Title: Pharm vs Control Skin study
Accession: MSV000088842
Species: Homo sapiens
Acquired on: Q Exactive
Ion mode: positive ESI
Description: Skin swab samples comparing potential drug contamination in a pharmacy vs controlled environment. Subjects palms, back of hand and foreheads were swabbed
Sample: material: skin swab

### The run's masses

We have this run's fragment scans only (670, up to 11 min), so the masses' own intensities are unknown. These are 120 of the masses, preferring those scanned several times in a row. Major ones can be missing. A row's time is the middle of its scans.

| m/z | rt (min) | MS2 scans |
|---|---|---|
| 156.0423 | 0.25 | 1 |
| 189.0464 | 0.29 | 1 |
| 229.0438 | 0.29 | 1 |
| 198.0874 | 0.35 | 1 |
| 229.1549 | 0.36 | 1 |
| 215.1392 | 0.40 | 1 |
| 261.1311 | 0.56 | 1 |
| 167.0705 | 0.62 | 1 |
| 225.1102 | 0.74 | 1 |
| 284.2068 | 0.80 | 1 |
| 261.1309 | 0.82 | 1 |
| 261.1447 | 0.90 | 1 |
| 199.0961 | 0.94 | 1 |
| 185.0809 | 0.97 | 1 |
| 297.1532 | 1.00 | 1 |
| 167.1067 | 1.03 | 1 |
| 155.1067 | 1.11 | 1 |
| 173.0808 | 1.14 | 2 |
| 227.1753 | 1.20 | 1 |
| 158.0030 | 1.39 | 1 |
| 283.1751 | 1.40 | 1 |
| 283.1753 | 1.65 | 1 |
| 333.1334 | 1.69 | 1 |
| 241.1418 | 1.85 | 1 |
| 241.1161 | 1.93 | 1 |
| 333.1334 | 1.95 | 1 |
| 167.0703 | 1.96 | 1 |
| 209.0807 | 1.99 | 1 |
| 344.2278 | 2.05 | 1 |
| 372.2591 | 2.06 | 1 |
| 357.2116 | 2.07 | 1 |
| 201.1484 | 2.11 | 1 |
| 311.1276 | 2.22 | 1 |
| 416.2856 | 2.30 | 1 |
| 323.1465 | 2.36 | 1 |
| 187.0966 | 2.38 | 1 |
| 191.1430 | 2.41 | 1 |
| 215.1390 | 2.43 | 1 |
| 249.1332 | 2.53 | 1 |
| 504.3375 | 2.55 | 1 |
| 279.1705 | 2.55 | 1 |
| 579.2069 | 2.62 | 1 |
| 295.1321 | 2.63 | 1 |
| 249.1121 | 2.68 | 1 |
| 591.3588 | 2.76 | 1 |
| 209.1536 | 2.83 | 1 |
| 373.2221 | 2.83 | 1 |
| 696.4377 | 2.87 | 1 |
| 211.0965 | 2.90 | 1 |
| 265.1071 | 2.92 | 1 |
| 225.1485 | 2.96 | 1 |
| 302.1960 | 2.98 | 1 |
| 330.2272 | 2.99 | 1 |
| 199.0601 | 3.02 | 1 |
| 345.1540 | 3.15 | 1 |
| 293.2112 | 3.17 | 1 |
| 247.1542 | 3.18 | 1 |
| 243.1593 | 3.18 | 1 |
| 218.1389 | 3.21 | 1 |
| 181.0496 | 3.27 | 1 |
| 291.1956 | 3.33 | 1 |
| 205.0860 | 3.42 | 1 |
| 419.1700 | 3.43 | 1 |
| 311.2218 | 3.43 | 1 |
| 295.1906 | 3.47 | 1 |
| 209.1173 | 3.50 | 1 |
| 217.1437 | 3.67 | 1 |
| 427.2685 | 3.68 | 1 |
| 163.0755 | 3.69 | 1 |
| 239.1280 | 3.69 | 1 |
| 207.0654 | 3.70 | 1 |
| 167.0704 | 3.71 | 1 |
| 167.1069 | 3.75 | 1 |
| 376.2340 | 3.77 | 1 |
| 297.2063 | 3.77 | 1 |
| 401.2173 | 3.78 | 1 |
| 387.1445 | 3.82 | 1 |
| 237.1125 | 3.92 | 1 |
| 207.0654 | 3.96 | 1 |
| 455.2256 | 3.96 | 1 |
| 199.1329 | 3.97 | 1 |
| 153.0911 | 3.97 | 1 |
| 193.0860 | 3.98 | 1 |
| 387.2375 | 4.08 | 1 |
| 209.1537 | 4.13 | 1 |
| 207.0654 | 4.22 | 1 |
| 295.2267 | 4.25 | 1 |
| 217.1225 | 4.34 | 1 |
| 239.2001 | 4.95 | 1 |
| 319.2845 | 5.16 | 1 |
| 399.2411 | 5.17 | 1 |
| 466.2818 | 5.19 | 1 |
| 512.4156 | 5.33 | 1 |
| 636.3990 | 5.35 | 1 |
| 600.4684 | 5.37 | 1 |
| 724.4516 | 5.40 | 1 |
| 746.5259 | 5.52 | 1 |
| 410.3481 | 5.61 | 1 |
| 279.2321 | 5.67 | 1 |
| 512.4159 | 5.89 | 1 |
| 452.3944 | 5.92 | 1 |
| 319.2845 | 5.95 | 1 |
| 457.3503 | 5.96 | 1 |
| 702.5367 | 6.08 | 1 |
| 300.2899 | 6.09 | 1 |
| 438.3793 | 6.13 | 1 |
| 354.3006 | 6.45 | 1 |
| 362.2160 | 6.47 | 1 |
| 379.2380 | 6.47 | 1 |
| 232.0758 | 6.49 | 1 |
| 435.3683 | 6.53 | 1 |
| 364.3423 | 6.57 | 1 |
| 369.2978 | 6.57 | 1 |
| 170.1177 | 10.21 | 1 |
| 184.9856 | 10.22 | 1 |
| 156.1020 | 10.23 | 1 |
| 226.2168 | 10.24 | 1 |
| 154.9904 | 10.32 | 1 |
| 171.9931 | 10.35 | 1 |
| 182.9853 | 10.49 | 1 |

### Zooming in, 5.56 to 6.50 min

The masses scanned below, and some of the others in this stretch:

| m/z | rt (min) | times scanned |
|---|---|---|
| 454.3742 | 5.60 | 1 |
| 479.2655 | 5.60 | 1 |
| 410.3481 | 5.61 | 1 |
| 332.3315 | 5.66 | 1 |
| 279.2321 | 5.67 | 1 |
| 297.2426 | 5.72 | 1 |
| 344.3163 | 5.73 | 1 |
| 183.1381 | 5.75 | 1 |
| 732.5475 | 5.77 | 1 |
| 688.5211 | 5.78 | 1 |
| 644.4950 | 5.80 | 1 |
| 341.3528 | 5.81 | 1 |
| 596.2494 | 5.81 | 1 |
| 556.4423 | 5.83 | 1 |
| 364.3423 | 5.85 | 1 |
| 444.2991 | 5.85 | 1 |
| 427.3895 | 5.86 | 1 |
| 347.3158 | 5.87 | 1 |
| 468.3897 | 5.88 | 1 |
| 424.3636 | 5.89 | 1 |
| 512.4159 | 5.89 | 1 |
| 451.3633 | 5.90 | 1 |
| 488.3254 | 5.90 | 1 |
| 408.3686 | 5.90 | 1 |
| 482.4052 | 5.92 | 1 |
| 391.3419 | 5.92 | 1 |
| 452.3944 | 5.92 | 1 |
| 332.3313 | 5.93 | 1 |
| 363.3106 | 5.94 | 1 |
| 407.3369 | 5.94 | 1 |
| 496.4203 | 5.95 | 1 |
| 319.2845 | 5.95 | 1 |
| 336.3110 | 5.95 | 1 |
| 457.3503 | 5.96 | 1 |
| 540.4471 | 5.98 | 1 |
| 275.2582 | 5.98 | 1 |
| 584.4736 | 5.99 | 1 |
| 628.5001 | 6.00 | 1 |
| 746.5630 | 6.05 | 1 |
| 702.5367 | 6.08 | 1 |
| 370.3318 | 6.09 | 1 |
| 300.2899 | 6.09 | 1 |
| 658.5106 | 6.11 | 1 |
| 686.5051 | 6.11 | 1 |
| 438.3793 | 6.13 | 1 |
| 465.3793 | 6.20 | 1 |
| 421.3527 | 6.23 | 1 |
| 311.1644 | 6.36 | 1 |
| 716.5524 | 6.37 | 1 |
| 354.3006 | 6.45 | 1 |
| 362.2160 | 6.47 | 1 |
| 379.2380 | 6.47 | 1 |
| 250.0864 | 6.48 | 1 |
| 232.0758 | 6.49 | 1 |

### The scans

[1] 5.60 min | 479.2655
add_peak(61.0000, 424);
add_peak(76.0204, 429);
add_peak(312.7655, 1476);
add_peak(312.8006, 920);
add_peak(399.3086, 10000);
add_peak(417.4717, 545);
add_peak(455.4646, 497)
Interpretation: Tentatively CCCCCCCCCCCCCOCCOCCOCCOCCOS(=O)(=O)O or a related isomer (C21H44O8S, [M+Na]+). (p = 0.65).
Assigned peaks:
399.3086 C21H44NaO5+

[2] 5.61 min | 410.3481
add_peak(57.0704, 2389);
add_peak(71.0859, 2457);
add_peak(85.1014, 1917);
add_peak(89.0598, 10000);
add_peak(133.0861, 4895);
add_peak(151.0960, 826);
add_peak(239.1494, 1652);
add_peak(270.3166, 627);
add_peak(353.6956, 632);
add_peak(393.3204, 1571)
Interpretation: Tentatively 2-[2-[2-[2-(2-undecoxyethoxy)ethoxy]ethoxy]ethoxy]ethanol, CCCCCCCCCCCOCCOCCOCCOCCOCCO or a related isomer (C21H44O6, [M+NH4]+). (p = 0.57). Class: Organooxygen compounds.
Assigned peaks:
57.0704 C4H9+
71.0859 C5H11+
85.1014 C6H13+
151.0960 C6H15O4+
239.1494 C10H23O6+
270.3166 C18H40N+
393.3204 C21H45O6+

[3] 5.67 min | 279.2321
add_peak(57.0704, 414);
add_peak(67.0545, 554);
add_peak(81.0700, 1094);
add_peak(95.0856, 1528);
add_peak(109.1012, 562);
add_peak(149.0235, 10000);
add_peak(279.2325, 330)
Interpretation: Composition C18H31O2+; not identified further. Some main peaks are unassigned, so the spectrum may be mixed.

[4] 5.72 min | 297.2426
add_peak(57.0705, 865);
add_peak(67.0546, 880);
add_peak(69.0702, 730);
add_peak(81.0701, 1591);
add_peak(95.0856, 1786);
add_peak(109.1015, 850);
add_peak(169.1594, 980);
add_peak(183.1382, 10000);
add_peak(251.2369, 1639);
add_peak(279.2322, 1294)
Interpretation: Composition C18H33O3+; not identified further. (p = 1.00).
Assigned peaks:
57.0705 C4H9+
67.0546 C5H7+
69.0702 C5H9+
81.0701 C6H9+
95.0856 C7H11+
109.1015 C8H13+
169.1594 C11H21O+
183.1382 C11H19O2+
251.2369 C17H31O+
279.2322 C18H31O2+

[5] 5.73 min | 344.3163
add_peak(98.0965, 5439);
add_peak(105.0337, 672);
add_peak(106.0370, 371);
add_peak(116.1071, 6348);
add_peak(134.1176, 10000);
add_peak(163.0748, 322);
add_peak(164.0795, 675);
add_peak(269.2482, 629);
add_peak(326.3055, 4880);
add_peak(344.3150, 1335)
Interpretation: C20H42NO3+; most likely C20H41NO3 as [M+H]+. No structure assigned. (p = 0.99). Class: Fatty Acyls.
Candidates for C20H41NO3 [M+H]+, with the chance of each:
N,N-bis(2-hydroxypropyl)tetradecanamide, CCCCCCCCCCCCCC(=O)N(CC(C)O)CC(C)O (0.48)
not listed (0.52)
Assigned peaks:
98.0965 C6H12N+
116.1071 C6H14NO+
134.1176 C6H16NO2+
269.2482 C17H33O2+
326.3055 C20H40NO2+
344.3150 C20H42NO3+ (precursor)

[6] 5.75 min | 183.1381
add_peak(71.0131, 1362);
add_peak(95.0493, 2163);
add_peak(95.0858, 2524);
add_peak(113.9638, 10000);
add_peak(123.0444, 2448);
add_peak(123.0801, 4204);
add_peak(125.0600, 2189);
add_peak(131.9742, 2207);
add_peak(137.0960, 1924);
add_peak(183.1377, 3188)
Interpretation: C11H19O2+; most likely C11H18O2 as [M+H]+. No structure assigned. (p = 0.75).
Assigned peaks:
71.0131 C3H3O2+
95.0493 C6H7O+
95.0858 C7H11+
123.0801 C8H11O+
125.0600 C7H9O2+
137.0960 C9H13O+
183.1377 C11H19O2+ (precursor)

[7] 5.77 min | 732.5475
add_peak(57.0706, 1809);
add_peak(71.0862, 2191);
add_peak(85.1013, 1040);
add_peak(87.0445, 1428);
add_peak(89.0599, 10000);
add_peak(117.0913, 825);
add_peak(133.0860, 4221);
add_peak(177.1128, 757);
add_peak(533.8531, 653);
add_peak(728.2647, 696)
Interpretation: Tentatively CCCCCCCCCCCCOCCOCCOCCOCCOCCOCCOCCOCCOCCOCCOCCOCCO or a related isomer (C36H74O13, [M+NH4]+). (p = 0.53).
Assigned peaks:
57.0706 C4H9+
71.0862 C5H11+
85.1013 C6H13+
87.0445 C4H7O2+
89.0599 C4H9O2+
117.0913 C6H13O2+
133.0860 C6H13O3+
177.1128 C8H17O4+

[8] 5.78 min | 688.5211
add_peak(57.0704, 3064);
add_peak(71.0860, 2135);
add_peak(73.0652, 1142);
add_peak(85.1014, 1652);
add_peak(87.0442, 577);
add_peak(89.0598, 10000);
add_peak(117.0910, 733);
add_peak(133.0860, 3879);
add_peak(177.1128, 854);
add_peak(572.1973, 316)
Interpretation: Tentatively CCCCCCCCCCCCOCCOCCOCCOCCOCCOCCOCCOCCOCCOCCOCCO or a related isomer (C34H70O12, [M+NH4]+). (p = 0.57). Class: Organooxygen compounds.
Assigned peaks:
57.0704 C4H9+
71.0860 C5H11+
73.0652 C4H9O+
85.1014 C6H13+
87.0442 C4H7O2+
89.0598 C4H9O2+
117.0910 C6H13O2+
133.0860 C6H13O3+
177.1128 C8H17O4+

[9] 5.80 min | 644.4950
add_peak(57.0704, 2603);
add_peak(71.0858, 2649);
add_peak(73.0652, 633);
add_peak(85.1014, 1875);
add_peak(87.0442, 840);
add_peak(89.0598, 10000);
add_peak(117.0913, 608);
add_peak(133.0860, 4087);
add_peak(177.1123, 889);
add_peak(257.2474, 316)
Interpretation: Tentatively CCCCCCCCCCCCOCCOCCOCCOCCOCCOCCOCCOCCOCCOCCO or a related isomer (C32H66O11, [M+NH4]+). (p = 0.54).
Assigned peaks:
57.0704 C4H9+
71.0858 C5H11+
73.0652 C4H9O+
85.1014 C6H13+
87.0442 C4H7O2+
89.0598 C4H9O2+
117.0913 C6H13O2+
133.0860 C6H13O3+
177.1123 C8H17O4+

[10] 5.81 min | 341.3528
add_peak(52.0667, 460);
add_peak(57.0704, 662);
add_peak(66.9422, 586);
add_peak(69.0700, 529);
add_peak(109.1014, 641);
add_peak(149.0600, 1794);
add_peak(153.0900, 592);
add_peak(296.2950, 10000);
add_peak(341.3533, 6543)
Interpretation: Tentative composition C21H45N2O+. (p = 0.87).
Candidates for C21H44N2O [M+H]+, with the chance of each:
N-[3-(dimethylamino)propyl]hexadecanamide, CCCCCCCCCCCCCCCC(=O)NCCCN(C)C (0.43)
N-[2-(dimethylamino)ethyl]heptadecanamide, CCCCCCCCCCCCCCCCC(=O)NCCN(C)C (0.14)
N-[2-(dimethylamino)ethyl]-N-methylhexadecanamide, CCCCCCCCCCCCCCCC(=O)N(C)CCN(C)C (0.06)
not listed (0.37)
Assigned peaks:
57.0704 C4H9+
69.0700 C5H9+
109.1014 C8H13+
296.2950 C19H38NO+
341.3533 C21H45N2O+ (precursor)

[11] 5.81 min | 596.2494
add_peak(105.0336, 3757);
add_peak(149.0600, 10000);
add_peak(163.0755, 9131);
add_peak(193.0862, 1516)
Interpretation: C32H38NO10+; most likely C32H34O10 as [M+NH4]+. No structure assigned. (p = 0.89).
Assigned peaks:
105.0336 C7H5O+
149.0600 C9H9O2+
163.0755 C10H11O2+
193.0862 C11H13O3+

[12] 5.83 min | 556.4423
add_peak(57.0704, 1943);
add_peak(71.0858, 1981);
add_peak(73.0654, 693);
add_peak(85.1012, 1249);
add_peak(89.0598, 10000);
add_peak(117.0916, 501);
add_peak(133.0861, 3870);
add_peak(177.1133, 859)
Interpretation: [M+NH4]+ of C28H58O9; probably Octaethylene glycol monododecyl ether, CCCCCCCCCCCCOCCOCCOCCOCCOCCOCCOCCOCCO or a near isomer. (p = 0.74). Class: Organooxygen compounds.
Assigned peaks:
57.0704 C4H9+
71.0858 C5H11+
73.0654 C4H9O+
85.1012 C6H13+
89.0598 C4H9O2+
117.0916 C6H13O2+
133.0861 C6H13O3+

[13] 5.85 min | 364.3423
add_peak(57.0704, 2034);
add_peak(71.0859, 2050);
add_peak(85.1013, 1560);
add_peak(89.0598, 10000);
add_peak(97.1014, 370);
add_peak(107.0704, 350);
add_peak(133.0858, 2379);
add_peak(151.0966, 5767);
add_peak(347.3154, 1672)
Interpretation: Tentatively 2-[2-(2-tetradecoxyethoxy)ethoxy]ethanol, CCCCCCCCCCCCCCOCCOCCOCCO or a related isomer (C20H42O4, [M+NH4]+). (p = 0.53). Class: Organooxygen compounds.
Candidates for C20H42O4 [M+NH4]+, with the chance of each:
2-[2-(2-tetradecoxyethoxy)ethoxy]ethanol, CCCCCCCCCCCCCCOCCOCCOCCO (0.40)
not listed (0.60)
Assigned peaks:
57.0704 C4H9+
71.0859 C5H11+
85.1013 C6H13+
151.0966 C6H15O4+
347.3154 C20H43O4+

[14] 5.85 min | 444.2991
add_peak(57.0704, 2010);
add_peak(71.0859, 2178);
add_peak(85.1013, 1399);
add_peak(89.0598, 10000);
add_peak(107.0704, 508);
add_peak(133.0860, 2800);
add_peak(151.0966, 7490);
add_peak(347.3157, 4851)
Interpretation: [M+NH4]+ of C20H42O7S; probably 2-[2-(2-tetradecoxyethoxy)ethoxy]ethyl hydrogen sulfate, CCCCCCCCCCCCCCOCCOCCOCCOS(=O)(=O)O or a near isomer. (p = 0.71).
Assigned peaks:
57.0704 C4H9+
71.0859 C5H11+
85.1013 C6H13+
89.0598 C4H9O2+
107.0704 C4H11O3+
133.0860 C6H13O3+
151.0966 C6H15O4+
347.3157 C20H43O4+

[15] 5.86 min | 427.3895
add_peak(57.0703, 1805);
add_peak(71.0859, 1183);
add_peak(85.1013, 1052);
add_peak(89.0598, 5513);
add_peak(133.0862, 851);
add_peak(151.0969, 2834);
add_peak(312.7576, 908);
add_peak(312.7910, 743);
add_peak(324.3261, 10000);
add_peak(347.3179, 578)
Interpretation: Tentatively carboxymethyl-dimethyl-[3-(octadecanoylamino)propyl]azanium, CCCCCCCCCCCCCCCCCC(=O)NCCC[N+](C)(C)CC(=O)[O-] or a related isomer (C25H50N2O3, [M+H]+). (p = 0.66). Class: Carboxylic acids and derivatives.
Assigned peaks:
57.0703 C4H9+
71.0859 C5H11+
85.1013 C6H13+
324.3261 C21H42NO+

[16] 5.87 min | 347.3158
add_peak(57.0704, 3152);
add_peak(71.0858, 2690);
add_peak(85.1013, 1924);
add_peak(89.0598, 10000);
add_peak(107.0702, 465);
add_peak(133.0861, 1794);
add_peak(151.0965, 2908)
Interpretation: Comes out with scan 13, and together they fit one molecule, C20H42O4, as [M+NH4]+ there and [M+H]+ here. That would make the ion C20H43O4+.
Assigned peaks:
57.0704 C4H9+
71.0858 C5H11+
85.1013 C6H13+
107.0702 C4H11O3+
151.0965 C6H15O4+

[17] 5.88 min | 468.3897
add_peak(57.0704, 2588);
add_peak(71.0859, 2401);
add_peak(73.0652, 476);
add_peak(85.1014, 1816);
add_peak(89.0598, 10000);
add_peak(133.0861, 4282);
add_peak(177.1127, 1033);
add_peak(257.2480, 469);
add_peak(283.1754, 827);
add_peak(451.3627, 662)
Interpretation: Tentatively Hexaethylene glycol monododecyl ether, CCCCCCCCCCCCOCCOCCOCCOCCOCCOCCO or a related isomer (C24H50O7, [M+NH4]+). (p = 0.57).
Assigned peaks:
57.0704 C4H9+
71.0859 C5H11+
73.0652 C4H9O+
85.1014 C6H13+
257.2480 C16H33O2+
283.1754 C12H27O7+
451.3627 C24H51O7+

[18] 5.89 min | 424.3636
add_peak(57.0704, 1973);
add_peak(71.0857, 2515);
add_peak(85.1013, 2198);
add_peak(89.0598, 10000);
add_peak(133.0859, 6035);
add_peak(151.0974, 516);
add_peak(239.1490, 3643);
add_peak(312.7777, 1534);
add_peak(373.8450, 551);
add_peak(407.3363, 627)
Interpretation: Tentatively Laureth-5, CCCCCCCCCCCCOCCOCCOCCOCCOCCO or a related isomer (C22H46O6, [M+NH4]+). (p = 0.67). Class: Organooxygen compounds.
Assigned peaks:
57.0704 C4H9+
71.0857 C5H11+
85.1013 C6H13+
151.0974 C6H15O4+
239.1490 C10H23O6+
407.3363 C22H47O6+

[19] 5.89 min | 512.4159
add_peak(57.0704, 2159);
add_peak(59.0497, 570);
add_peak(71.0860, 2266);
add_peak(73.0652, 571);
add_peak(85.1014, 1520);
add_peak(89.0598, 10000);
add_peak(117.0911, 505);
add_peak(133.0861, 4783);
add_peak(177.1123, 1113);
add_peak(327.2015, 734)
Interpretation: Tentatively Dodecylheptaglycol, CCCCCCCCCCCCOCCOCCOCCOCCOCCOCCOCCO or a related isomer (C26H54O8, [M+NH4]+). (p = 0.53). Class: Organooxygen compounds.
Assigned peaks:
57.0704 C4H9+
59.0497 C3H7O+
71.0860 C5H11+
73.0652 C4H9O+
85.1014 C6H13+
89.0598 C4H9O2+
117.0911 C6H13O2+
133.0861 C6H13O3+
177.1123 C8H17O4+
327.2015 C14H31O8+

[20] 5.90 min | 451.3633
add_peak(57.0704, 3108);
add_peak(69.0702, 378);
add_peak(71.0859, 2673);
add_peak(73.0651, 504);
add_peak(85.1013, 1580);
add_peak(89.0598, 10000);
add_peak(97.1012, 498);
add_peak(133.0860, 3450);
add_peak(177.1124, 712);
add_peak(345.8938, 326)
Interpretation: Comes out with scan 17, and the two masses fit one molecule, C24H50O7, as [M+NH4]+ there and [M+H]+ here. That would make the ion C24H51O7+.
Assigned peaks:
57.0704 C4H9+
71.0859 C5H11+
73.0651 C4H9O+
85.1013 C6H13+
97.1012 C7H13+

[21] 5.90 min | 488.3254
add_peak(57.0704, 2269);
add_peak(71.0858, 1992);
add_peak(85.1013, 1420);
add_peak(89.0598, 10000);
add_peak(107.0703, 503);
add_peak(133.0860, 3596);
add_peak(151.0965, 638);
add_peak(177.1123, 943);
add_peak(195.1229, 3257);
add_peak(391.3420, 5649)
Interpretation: [M+NH4]+ of C22H46O8S; probably CCCCCCCCCCCCCCOCCOCCOCCOCCOS(=O)(=O)O or a near isomer. (p = 0.73). Class: Organic sulfuric acids and derivatives.
Assigned peaks:
57.0704 C4H9+
71.0858 C5H11+
85.1013 C6H13+
89.0598 C4H9O2+
107.0703 C4H11O3+
133.0860 C6H13O3+
151.0965 C6H15O4+
177.1123 C8H17O4+
195.1229 C8H19O5+
391.3420 C22H47O5+

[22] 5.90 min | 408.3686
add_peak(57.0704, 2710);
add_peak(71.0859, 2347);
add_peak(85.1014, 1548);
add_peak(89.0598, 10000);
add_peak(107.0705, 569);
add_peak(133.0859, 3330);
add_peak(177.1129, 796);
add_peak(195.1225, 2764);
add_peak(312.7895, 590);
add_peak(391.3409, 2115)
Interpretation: Tentatively 2-[2-[2-(2-tetradecoxyethoxy)ethoxy]ethoxy]ethanol, CCCCCCCCCCCCCCOCCOCCOCCOCCO or a related isomer (C22H46O5, [M+NH4]+). (p = 0.53). Class: Organooxygen compounds.
Assigned peaks:
57.0704 C4H9+
71.0859 C5H11+
85.1014 C6H13+
107.0705 C4H11O3+
195.1225 C8H19O5+
391.3409 C22H47O5+

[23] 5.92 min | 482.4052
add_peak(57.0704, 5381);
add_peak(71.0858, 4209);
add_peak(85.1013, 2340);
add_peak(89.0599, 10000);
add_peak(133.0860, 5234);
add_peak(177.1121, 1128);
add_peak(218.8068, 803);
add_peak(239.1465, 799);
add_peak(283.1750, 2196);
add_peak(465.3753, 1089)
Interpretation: C25H56NO7+; most likely C25H52O7 as [M+NH4]+. No structure assigned. (p = 0.97).
Assigned peaks:
57.0704 C4H9+
71.0858 C5H11+
85.1013 C6H13+
283.1750 C12H27O7+

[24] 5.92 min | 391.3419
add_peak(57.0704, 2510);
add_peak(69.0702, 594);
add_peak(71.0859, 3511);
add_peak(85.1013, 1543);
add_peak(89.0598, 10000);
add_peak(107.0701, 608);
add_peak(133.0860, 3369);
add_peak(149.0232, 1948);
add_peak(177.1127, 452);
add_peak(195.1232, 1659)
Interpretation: Elutes with scan 22, and together they fit one molecule, C22H46O5, as [M+NH4]+ there and [M+H]+ here. The ion is then C22H47O5+.
Assigned peaks:
57.0704 C4H9+
69.0702 C5H9+
71.0859 C5H11+
85.1013 C6H13+
107.0701 C4H11O3+
195.1232 C8H19O5+

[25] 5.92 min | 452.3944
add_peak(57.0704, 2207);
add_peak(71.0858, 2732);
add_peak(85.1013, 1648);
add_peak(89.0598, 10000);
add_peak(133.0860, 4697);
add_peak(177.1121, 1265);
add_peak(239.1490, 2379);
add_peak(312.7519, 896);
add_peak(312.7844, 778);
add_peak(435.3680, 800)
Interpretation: C24H54NO6+; most likely C24H50O6 as [M+NH4]+. No structure assigned. (p = 0.97). Class: Organooxygen compounds.
Candidates for C24H50O6 [M+NH4]+, with the chance of each:
CCCCCCCCCCCCCCOCCOCCOCCOCCOCCO (0.54)
not listed (0.46)
Assigned peaks:
57.0704 C4H9+
71.0858 C5H11+
85.1013 C6H13+
239.1490 C10H23O6+
435.3680 C24H51O6+

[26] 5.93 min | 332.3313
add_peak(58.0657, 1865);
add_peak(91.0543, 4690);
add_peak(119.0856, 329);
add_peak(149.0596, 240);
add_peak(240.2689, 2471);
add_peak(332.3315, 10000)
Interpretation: Composition C23H42N+; not identified further. (p = 1.00). Class: Benzene and substituted derivatives.
Assigned peaks:
58.0657 C3H8N+
91.0543 C7H7+
119.0856 C9H11+
240.2689 C16H34N+
332.3315 C23H42N+ (precursor)

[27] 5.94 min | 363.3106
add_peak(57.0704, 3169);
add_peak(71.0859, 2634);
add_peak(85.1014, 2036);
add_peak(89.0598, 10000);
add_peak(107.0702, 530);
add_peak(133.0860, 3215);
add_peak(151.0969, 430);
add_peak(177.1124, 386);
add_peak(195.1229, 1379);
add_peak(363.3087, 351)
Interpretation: Putatively 3,6,9,12-Tetraoxatetracosan-1-ol (C20H42O5, [M+H]+): C(CCC)CCCCCCCCOCCOCCOCCOCCO Chain isomers are possible.
Assigned peaks:
57.0704 C4H9+
71.0859 C5H11+
85.1014 C6H13+
107.0702 C4H11O3+
151.0969 C6H15O4+
195.1229 C8H19O5+
363.3087 C20H43O5+ (precursor)

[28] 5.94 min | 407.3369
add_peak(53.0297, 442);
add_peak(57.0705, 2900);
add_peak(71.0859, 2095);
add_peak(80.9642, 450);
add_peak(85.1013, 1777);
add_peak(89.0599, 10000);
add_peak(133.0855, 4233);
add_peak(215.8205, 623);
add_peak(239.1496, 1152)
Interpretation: Appears at about the same time as scan 18, and the two masses fit one molecule, C22H46O6, as [M+NH4]+ there and [M+H]+ here. Formula C22H46O6, ion [M+H]+. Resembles Laureth-5 (CCCCCCCCCCCCOCCOCCOCCOCCOCCO) but not peak for peak; possibly an isomer. The spectrum does not place double bonds or branches.
Assigned peaks:
57.0705 C4H9+
71.0859 C5H11+
85.1013 C6H13+
239.1496 C10H23O6+

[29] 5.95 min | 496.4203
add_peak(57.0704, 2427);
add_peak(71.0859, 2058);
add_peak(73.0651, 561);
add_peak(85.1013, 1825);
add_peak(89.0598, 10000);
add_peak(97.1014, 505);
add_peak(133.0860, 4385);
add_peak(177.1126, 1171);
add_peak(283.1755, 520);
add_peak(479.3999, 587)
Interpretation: C26H58NO7+; most likely C26H54O7 as [M+NH4]+. No structure assigned. (p = 0.99).
Candidates for C26H54O7 [M+NH4]+, with the chance of each:
3,6,9,12,15,18-Hexaoxadotriacontan-1-ol, CCCCCCCCCCCCCCOCCOCCOCCOCCOCCOCCO (0.57)
not listed (0.43)
Assigned peaks:
57.0704 C4H9+
71.0859 C5H11+
73.0651 C4H9O+
85.1013 C6H13+
97.1014 C7H13+
283.1755 C12H27O7+

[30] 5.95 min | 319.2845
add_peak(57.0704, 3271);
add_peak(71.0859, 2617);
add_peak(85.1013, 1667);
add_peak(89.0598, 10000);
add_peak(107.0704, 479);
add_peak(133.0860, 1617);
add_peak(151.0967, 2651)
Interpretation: [M+H]+ of Triethylene Glycol Monododecyl Ether (C18H38O4); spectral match. C(CC)CCCCCCCCCOCCOCCOCCO Chain, branch and double-bond positions are not determined.
Assigned peaks:
57.0704 C4H9+
71.0859 C5H11+
85.1013 C6H13+
107.0704 C4H11O3+
151.0967 C6H15O4+

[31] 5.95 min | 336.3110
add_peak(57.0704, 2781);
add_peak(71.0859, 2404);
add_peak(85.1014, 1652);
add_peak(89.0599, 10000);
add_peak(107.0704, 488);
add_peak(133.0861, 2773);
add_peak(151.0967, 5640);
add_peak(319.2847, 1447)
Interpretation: Elutes with scan 30, and the two masses fit one molecule, C18H38O4, as [M+H]+ there and [M+NH4]+ here. [M+NH4]+ of C18H38O4: Triethylene Glycol Monododecyl Ether, CCCCCCCCCCCCOCCOCCOCCO, or an isomer much like it. (p = 0.93). Class: Organooxygen compounds.
Candidates for C18H38O4 [M+NH4]+, with the chance of each:
Triethylene Glycol Monododecyl Ether, CCCCCCCCCCCCOCCOCCOCCO (0.45)
2-[2-[2-(10-methylundecoxy)ethoxy]ethoxy]ethanol, CC(C)CCCCCCCCCOCCOCCOCCO (0.06)
2-[2-[2-(3-methylundecoxy)ethoxy]ethoxy]ethanol, CCCCCCCCC(C)CCOCCOCCOCCO (0.05)
2-[2-[2-(9-methylundecoxy)ethoxy]ethoxy]ethanol, CCC(C)CCCCCCCCOCCOCCOCCO (0.04)
2-[2-[2-(5-methylundecoxy)ethoxy]ethoxy]ethanol, CCCCCCC(C)CCCCOCCOCCOCCO (0.03)
not listed (0.37)
Assigned peaks:
57.0704 C4H9+
71.0859 C5H11+
85.1014 C6H13+
107.0704 C4H11O3+
151.0967 C6H15O4+
319.2847 C18H39O4+

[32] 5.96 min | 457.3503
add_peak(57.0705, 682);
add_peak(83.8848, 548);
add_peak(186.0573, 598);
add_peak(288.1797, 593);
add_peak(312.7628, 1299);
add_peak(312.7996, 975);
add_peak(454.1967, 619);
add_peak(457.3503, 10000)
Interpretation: Comes out with scan 25, and together they fit one molecule, C24H50O6, as [M+NH4]+ there and [M+Na]+ here. That would make the ion C24H50NaO6+.

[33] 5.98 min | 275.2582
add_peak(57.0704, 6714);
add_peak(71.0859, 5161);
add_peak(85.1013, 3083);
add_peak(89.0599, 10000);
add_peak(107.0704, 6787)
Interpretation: C16H35O3+; most likely C16H34O3 as [M+H]+. No structure assigned. (p = 0.99). Class: Organooxygen compounds.
Candidates for C16H34O3 [M+H]+, with the chance of each:
2-(2-dodecoxyethoxy)ethanol, CCCCCCCCCCCCOCCOCCO (0.54)
not listed (0.46)
Assigned peaks:
57.0704 C4H9+
71.0859 C5H11+
85.1013 C6H13+
107.0704 C4H11O3+

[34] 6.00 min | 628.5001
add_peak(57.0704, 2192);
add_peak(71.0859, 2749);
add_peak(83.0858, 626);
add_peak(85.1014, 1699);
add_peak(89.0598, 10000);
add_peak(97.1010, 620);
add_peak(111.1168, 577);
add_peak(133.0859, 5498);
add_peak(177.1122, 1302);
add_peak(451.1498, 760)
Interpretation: C32H70NO10+; most likely C32H66O10 as [M+NH4]+. No structure assigned. (p = 0.95). Class: Organooxygen compounds.
Candidates for C32H66O10 [M+NH4]+, with the chance of each:
CCCCCCCCCCCCCCOCCOCCOCCOCCOCCOCCOCCOCCOCCO (0.50)
not listed (0.50)
Assigned peaks:
57.0704 C4H9+
71.0859 C5H11+
83.0858 C6H11+
85.1014 C6H13+
89.0598 C4H9O2+
97.1010 C7H13+
111.1168 C8H15+
133.0859 C6H13O3+
177.1122 C8H17O4+

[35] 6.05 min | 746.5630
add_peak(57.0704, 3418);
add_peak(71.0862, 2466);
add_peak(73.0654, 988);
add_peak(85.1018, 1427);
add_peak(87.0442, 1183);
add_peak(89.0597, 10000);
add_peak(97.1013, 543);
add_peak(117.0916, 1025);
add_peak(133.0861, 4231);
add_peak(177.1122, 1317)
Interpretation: C37H80NO13+; most likely C37H76O13 as [M+NH4]+. No structure assigned. (p = 0.97). Class: Organooxygen compounds.
Assigned peaks:
57.0704 C4H9+
71.0862 C5H11+
73.0654 C4H9O+
85.1018 C6H13+
87.0442 C4H7O2+
89.0597 C4H9O2+
97.1013 C7H13+
117.0916 C6H13O2+
133.0861 C6H13O3+
177.1122 C8H17O4+

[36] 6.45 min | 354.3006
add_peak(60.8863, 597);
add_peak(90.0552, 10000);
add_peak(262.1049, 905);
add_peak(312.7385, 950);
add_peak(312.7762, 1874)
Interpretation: Composition C21H40NO3+; not identified further. (p = 0.97). Class: Carboxylic acids and derivatives.
Assigned peaks:
90.0552 C3H8NO2+

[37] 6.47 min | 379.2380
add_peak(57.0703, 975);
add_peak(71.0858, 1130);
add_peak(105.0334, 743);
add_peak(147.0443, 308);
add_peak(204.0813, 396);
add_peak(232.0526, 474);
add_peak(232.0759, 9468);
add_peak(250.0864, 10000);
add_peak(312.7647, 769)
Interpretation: [M+NH4]+ of C24H27NO2: Octocrylene, CCCCC(CC)COC(=O)C(C#N)=C(c1ccccc1)c1ccccc1. (p = 0.96). Class: Benzene and substituted derivatives.
Candidates for C24H27NO2 [M+NH4]+, with the chance of each:
Octocrylene, CCCCC(CC)COC(=O)C(C#N)=C(c1ccccc1)c1ccccc1 (0.96)
not listed (0.04)
Assigned peaks:
57.0703 C4H9+ (piece *CCCC)
71.0858 C5H11+
105.0334 C7H5O+
250.0864 C16H12NO2+ (piece *OC(=O)C(C#N)=C(c1ccccc1)c1ccccc1)

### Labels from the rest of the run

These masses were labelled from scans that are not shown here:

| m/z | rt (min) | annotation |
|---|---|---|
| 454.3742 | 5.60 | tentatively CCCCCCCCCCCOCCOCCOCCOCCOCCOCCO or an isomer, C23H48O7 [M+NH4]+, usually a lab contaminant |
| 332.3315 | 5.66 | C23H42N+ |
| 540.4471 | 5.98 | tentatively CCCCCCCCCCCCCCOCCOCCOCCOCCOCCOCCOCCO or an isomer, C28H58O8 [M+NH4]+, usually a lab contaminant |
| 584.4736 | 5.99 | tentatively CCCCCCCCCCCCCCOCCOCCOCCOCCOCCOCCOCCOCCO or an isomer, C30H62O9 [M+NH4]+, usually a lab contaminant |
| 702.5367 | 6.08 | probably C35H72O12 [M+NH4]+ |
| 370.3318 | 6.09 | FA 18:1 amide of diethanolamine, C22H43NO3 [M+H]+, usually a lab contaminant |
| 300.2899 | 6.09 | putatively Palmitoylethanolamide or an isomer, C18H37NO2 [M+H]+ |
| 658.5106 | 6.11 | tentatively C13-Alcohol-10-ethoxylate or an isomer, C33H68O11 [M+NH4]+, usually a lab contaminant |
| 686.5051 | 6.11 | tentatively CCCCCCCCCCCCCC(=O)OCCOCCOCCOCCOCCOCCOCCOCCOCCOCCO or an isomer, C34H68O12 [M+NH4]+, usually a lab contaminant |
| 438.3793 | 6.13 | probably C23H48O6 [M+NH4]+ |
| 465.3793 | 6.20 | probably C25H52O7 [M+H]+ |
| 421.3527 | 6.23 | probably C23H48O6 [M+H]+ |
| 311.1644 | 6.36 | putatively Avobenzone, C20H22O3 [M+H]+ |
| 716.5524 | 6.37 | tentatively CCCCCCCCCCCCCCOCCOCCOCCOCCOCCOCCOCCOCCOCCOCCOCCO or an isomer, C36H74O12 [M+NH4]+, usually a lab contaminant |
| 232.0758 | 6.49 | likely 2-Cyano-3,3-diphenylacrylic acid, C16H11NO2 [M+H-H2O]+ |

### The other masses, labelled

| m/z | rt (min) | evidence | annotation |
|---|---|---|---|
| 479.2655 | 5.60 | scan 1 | tentatively CCCCCCCCCCCCCOCCOCCOCCOCCOS(=O)(=O)O or an isomer, C21H44O8S [M+Na]+, usually a lab contaminant |
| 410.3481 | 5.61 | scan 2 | tentatively 2-[2-[2-[2-(2-undecoxyethoxy)ethoxy]ethoxy]ethoxy]ethanol or an isomer, C21H44O6 [M+NH4]+, usually a lab contaminant |
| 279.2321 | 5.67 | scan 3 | probably C18H31O2+ (the spectrum may be mixed) |
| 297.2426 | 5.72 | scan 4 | C18H33O3+ |
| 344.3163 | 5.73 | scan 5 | probably C20H41NO3 [M+H]+ |
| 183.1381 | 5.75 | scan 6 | probably C11H18O2 [M+H]+ |
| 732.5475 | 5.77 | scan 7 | tentatively CCCCCCCCCCCCOCCOCCOCCOCCOCCOCCOCCOCCOCCOCCOCCOCCO or an isomer, C36H74O13 [M+NH4]+, usually a lab contaminant |
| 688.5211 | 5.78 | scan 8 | tentatively CCCCCCCCCCCCOCCOCCOCCOCCOCCOCCOCCOCCOCCOCCOCCO or an isomer, C34H70O12 [M+NH4]+, usually a lab contaminant |
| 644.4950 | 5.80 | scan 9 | tentatively CCCCCCCCCCCCOCCOCCOCCOCCOCCOCCOCCOCCOCCOCCO or an isomer, C32H66O11 [M+NH4]+, usually a lab contaminant |
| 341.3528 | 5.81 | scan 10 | tentatively C21H45N2O+ |
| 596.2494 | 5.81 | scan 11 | probably C32H34O10 [M+NH4]+ |
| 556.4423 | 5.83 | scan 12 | likely Octaethylene glycol monododecyl ether or an isomer, C28H58O9 [M+NH4]+, usually a lab contaminant |
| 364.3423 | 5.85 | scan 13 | tentatively 2-[2-(2-tetradecoxyethoxy)ethoxy]ethanol or an isomer, C20H42O4 [M+NH4]+, usually a lab contaminant |
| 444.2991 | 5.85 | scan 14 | likely 2-[2-(2-tetradecoxyethoxy)ethoxy]ethyl hydrogen sulfate or an isomer, C20H42O7S [M+NH4]+, usually a lab contaminant |
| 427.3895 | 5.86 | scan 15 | tentatively carboxymethyl-dimethyl-[3-(octadecanoylamino)propyl]azanium or an isomer, C25H50N2O3 [M+H]+, usually a lab contaminant |
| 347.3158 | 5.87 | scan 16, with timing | probably [M+H]+ of the molecule that gives 364.3423 (tentatively 2-[2-(2-tetradecoxyethoxy)ethoxy]ethanol or an isomer), usually a lab contaminant |
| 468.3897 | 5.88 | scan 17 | tentatively Hexaethylene glycol monododecyl ether or an isomer, C24H50O7 [M+NH4]+, usually a lab contaminant |
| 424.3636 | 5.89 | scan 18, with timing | probably [M+NH4]+ of the molecule that gives 407.3369 (tentatively Laureth-5 or an isomer), usually a lab contaminant |
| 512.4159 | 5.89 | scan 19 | tentatively Dodecylheptaglycol or an isomer, C26H54O8 [M+NH4]+, usually a lab contaminant |
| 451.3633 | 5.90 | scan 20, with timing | probably [M+H]+ of the molecule that gives 468.3897 (tentatively Hexaethylene glycol monododecyl ether or an isomer), usually a lab contaminant |
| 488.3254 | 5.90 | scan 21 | likely CCCCCCCCCCCCCCOCCOCCOCCOCCOS(=O)(=O)O or an isomer, C22H46O8S [M+NH4]+, usually a lab contaminant |
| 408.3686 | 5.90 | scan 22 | tentatively 2-[2-[2-(2-tetradecoxyethoxy)ethoxy]ethoxy]ethanol or an isomer, C22H46O5 [M+NH4]+, usually a lab contaminant |
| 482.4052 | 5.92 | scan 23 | probably C25H52O7 [M+NH4]+ |
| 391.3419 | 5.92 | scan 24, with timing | probably [M+H]+ of the molecule that gives 408.3686 (C22H46O5), usually a lab contaminant |
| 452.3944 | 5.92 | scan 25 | probably C24H50O6 [M+NH4]+, in a PEG-type series, so probably a contaminant |
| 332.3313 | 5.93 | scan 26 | C23H42N+ |
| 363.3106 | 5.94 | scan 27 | putatively 3,6,9,12-Tetraoxatetracosan-1-ol or an isomer, C20H42O5 [M+H]+, usually a lab contaminant |
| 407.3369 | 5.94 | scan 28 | tentatively Laureth-5 or an isomer, C22H46O6 [M+H]+, usually a lab contaminant |
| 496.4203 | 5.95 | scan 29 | probably C26H54O7 [M+NH4]+, in a PEG-type series, so probably a contaminant |
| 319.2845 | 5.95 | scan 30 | putatively Triethylene Glycol Monododecyl Ether or an isomer, C18H38O4 [M+H]+, usually a lab contaminant |
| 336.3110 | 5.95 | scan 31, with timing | probably [M+NH4]+ of the molecule that gives 319.2845 (putatively Triethylene Glycol Monododecyl Ether or an isomer), usually a lab contaminant |
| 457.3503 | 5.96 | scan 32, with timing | probably [M+Na]+ of the molecule that gives 452.3944 (C24H50O6), in a PEG-type series, so probably a contaminant |
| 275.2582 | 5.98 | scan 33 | probably C16H34O3 [M+H]+, in a PEG-type series, so probably a contaminant |
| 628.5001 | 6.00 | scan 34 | probably C32H66O10 [M+NH4]+, in a PEG-type series, so probably a contaminant |
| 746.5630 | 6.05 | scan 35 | probably C37H76O13 [M+NH4]+ |
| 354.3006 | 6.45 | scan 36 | C21H40NO3+ |
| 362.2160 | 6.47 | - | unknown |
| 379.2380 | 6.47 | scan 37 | Octocrylene, C24H27NO2 [M+NH4]+, usually a lab contaminant |
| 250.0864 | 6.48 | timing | probably [M+H]+ of the molecule that gives 232.0758 (likely 2-Cyano-3,3-diphenylacrylic acid) |

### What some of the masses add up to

- At 5.85 min, 2 masses probably come from one molecule, tentatively 2-[2-(2-tetradecoxyethoxy)ethoxy]ethanol or an isomer (C20H42O4), usually a lab contaminant: 364.3423 [M+NH4]+ and 347.3158 [M+H]+.
- At 5.88 min, 2 masses probably come from one molecule, tentatively Hexaethylene glycol monododecyl ether or an isomer (C24H50O7), usually a lab contaminant: 468.3897 [M+NH4]+ and 451.3633 [M+H]+.
- At 5.90 min, 2 masses probably come from one molecule, tentatively 2-[2-[2-(2-tetradecoxyethoxy)ethoxy]ethoxy]ethanol or an isomer (C22H46O5), usually a lab contaminant: 408.3686 [M+NH4]+ and 391.3419 [M+H]+.
- At 5.92 min, 2 masses probably come from one molecule, C24H50O6, in a PEG-type series, so probably a contaminant: 452.3944 [M+NH4]+ and 457.3503 [M+Na]+.
- At 5.94 min, 2 masses probably come from one molecule, tentatively Laureth-5 or an isomer (C22H46O6), usually a lab contaminant: 407.3369 [M+H]+ and 424.3636 [M+NH4]+.
- At 5.95 min, 2 masses probably come from one molecule, putatively Triethylene Glycol Monododecyl Ether or an isomer (C18H38O4), usually a lab contaminant: 319.2845 [M+H]+ and 336.3110 [M+NH4]+.
- At 6.49 min, 2 masses probably come from one molecule, likely 2-Cyano-3,3-diphenylacrylic acid (C16H11NO2): 232.0758 [M+H-H2O]+ and 250.0864 [M+H]+.